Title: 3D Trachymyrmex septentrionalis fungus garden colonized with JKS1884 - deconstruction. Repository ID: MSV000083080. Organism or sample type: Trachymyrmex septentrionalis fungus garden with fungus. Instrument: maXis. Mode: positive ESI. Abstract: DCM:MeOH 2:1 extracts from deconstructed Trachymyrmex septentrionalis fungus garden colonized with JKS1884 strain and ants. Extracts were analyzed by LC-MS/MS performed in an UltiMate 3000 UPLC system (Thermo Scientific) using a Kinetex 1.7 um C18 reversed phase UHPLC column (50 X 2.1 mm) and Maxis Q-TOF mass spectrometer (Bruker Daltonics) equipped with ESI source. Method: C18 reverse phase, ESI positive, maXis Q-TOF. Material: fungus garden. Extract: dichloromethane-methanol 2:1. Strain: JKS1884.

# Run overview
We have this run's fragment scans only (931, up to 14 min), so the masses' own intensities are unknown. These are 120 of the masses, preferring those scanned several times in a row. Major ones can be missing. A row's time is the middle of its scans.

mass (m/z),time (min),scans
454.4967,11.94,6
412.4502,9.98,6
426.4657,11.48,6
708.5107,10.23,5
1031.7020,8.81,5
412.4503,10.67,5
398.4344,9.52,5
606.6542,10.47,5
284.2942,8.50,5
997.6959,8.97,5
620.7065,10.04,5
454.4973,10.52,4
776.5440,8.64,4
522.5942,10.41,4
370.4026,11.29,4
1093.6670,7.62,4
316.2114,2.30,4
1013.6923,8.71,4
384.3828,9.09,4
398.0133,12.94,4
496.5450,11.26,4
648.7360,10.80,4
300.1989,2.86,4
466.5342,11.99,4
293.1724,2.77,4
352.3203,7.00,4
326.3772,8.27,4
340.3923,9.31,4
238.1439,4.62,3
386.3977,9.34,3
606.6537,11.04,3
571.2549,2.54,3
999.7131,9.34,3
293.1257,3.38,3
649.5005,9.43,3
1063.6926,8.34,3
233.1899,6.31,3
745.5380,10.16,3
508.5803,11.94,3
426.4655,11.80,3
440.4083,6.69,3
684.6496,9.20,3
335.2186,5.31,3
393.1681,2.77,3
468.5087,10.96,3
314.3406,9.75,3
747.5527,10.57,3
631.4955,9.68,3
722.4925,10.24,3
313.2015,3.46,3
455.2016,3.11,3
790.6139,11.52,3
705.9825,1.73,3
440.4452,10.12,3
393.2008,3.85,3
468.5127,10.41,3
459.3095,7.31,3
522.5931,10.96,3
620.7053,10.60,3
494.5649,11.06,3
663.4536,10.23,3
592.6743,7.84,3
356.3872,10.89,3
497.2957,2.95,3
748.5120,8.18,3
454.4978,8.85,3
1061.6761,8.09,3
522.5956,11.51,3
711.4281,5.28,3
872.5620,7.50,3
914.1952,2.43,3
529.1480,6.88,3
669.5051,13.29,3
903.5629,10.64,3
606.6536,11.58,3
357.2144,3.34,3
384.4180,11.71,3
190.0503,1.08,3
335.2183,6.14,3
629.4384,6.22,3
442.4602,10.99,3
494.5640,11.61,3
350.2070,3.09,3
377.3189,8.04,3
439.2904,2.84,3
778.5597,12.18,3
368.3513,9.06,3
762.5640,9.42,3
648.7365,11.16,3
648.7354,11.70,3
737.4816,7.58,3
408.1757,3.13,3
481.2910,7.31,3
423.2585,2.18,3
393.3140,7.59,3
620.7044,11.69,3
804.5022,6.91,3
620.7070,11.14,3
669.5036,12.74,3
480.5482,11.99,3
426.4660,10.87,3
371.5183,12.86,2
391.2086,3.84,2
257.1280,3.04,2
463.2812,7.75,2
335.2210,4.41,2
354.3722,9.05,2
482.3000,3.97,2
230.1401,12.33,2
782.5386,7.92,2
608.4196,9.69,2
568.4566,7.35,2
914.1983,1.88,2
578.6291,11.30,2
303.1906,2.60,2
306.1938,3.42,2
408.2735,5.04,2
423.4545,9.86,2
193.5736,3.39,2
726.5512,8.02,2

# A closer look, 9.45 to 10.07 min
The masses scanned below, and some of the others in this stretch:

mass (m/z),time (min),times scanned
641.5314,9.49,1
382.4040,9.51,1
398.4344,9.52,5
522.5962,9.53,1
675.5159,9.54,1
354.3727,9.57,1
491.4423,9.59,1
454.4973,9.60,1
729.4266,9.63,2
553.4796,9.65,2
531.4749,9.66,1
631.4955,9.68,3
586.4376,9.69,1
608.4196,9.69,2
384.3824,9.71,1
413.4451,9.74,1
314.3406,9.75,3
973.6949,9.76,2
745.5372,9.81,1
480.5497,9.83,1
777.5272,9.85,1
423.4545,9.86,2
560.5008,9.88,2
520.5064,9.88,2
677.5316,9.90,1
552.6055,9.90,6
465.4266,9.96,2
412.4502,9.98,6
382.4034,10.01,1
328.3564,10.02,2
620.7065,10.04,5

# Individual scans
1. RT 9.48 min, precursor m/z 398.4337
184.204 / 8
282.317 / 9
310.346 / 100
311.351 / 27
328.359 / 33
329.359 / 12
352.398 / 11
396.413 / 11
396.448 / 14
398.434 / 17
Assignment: Tentative composition C26H56NO+. A better scan would help confirm this. Estimated probability 0.83.
Peaks:
282.317: C19H40N+
310.346: C21H44N+
328.359: C21H46NO+
398.434: C26H56NO+ (precursor)

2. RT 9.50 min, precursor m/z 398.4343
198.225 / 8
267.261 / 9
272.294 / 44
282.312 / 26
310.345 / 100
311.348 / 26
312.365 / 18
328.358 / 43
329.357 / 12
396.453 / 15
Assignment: Tentative composition C26H56NO+. A better scan would help confirm this.

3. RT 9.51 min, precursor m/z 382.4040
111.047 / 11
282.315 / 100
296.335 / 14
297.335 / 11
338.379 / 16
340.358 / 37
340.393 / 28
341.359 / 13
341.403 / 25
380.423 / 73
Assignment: Tentative composition C25H52NO+. A better scan would help confirm this. Estimated probability 0.84.
Peaks:
282.315: C19H40N+
338.379: C23H48N+
340.358: C22H46NO+
340.393: C23H50N+

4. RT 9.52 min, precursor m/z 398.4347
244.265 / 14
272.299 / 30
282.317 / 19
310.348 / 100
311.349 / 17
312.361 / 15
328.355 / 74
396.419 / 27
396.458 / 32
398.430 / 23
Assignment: Tentative composition C26H56NO+. A better scan would help confirm this.

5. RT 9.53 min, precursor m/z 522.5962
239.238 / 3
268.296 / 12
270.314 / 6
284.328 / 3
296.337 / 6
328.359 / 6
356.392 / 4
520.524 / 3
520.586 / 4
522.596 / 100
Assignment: Tentative composition C36H76N+.

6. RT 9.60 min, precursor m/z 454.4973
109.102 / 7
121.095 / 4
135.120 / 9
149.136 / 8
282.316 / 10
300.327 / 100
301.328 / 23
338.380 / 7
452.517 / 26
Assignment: Tentative composition C30H64NO+. Estimated probability 0.81.
Peaks:
109.102: C8H13+
282.316: C19H40N+
300.327: C19H42NO+
338.380: C23H48N+

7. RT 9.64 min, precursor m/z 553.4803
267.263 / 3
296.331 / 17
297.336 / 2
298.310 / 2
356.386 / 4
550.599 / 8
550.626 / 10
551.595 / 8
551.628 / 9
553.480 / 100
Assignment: Tentative composition C32H66NaO5+. Another ion of the same compound would help confirm this.

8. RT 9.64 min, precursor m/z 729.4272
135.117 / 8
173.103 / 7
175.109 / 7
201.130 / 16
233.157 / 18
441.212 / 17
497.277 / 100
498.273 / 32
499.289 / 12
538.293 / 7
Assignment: Small ions: 173.103 C6H13N4O2+, 135.117 C10H15+.

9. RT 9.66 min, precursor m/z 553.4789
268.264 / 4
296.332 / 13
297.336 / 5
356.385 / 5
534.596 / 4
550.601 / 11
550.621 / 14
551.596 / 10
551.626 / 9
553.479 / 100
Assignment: Tentative composition C32H66NaO5+. Another ion of the same compound would help confirm this.

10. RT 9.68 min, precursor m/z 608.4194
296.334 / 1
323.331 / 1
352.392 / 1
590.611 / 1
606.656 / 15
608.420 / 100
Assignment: Tentative composition C36H60NNaO3P+. Another ion of the same compound would help confirm this.

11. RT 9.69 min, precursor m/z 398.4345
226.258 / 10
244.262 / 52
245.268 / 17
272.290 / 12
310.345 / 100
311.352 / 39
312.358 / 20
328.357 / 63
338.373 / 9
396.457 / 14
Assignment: Tentative composition C26H56NO+. A better scan would help confirm this.

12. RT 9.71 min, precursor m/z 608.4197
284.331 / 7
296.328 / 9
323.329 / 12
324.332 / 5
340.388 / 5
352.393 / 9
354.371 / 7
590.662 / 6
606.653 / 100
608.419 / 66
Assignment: Tentative composition C36H60NNaO3P+. Another ion of the same compound would help confirm this.

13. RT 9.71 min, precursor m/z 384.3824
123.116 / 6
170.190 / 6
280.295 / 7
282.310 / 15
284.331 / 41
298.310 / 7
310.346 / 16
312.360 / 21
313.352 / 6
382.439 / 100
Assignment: Ion formula C24H50NO2+; adduct and structure open.

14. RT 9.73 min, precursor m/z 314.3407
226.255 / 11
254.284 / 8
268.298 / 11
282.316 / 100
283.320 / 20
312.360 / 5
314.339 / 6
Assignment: Neutral losses: CH4O to 282.316. Candidate ion formulas, none certain: C20H44NO+ 0.43.

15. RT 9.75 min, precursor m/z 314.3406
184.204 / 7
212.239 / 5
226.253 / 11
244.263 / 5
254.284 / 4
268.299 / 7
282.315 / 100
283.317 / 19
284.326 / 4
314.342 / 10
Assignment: Neutral losses: CH4O to 282.315. Candidate ion formulas, none certain: C20H44NO+ 0.49.

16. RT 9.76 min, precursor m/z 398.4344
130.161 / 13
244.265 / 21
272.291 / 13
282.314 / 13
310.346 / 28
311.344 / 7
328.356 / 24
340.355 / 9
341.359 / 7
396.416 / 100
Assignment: Tentative composition C26H56NO+. A better scan would help confirm this.

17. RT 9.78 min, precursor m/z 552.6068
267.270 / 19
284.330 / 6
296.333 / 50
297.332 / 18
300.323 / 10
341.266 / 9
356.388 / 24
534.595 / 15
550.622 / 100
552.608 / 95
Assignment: Tentative composition C37H78NO+.

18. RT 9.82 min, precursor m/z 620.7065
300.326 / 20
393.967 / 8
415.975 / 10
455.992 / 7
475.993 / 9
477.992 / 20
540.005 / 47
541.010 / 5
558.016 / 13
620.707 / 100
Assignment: Likely inorganic or metal-containing ion. Estimated probability 0.80.

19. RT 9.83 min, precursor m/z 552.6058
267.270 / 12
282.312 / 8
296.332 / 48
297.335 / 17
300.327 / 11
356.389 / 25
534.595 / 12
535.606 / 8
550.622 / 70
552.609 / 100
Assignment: Tentative composition C37H78NO+. Estimated probability 0.72.
Peaks:
267.270: C18H35O+
296.332: C20H42N+
300.327: C19H42NO+
356.389: C23H50NO+
534.595: C37H76N+
552.609: C37H78NO+ (precursor)

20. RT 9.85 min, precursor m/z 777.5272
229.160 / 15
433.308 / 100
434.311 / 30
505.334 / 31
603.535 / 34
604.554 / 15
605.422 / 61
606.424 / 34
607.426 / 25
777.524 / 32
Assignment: No confident match or formula.

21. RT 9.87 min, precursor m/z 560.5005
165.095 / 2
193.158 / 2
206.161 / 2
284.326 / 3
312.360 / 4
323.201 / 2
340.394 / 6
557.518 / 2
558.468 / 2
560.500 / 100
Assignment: Ion formula C34H67NNaO3+; adduct and structure open. Another ion of the same compound would help confirm this.

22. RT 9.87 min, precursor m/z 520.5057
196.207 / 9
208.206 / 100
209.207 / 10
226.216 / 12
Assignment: Tentative composition C34H66NO2+. A better scan would help confirm this. Estimated probability 0.76.
Peaks:
196.207: C13H26N+
208.206: C14H26N+
226.216: C14H28NO+

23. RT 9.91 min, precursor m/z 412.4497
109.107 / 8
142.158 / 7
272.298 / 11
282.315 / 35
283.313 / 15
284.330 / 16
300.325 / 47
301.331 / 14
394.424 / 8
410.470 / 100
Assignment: Tentative composition C27H58NO+. A better scan would help confirm this.

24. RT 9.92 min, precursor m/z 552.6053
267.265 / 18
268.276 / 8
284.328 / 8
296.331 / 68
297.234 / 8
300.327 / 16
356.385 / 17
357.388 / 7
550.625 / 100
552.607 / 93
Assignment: Tentative composition C37H78NO+.

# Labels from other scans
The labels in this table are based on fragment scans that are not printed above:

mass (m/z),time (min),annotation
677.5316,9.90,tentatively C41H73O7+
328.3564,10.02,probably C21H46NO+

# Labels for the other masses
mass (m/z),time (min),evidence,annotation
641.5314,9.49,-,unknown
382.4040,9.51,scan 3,tentatively C25H52NO+
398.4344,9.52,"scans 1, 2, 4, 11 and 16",tentatively C26H56NO+
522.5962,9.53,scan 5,tentatively C36H76N+
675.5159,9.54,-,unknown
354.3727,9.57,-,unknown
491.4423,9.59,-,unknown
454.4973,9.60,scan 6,tentatively C30H64NO+
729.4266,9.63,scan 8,unknown
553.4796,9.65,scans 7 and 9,tentatively C32H66NaO5+
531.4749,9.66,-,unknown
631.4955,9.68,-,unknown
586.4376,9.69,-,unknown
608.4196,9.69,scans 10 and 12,tentatively C36H60NNaO3P+
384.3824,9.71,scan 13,probably C24H50NO2+
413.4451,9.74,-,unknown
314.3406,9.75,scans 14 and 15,unknown
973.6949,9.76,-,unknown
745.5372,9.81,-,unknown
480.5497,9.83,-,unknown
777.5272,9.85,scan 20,unknown
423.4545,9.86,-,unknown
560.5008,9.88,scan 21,probably C34H67NNaO3+
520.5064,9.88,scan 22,tentatively C34H66NO2+
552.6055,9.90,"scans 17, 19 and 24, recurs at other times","tentatively C37H78NO+ (perhaps background, or a peak's tail)"
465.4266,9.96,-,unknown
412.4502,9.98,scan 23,tentatively C27H58NO+
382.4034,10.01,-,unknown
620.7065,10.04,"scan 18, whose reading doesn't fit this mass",unknown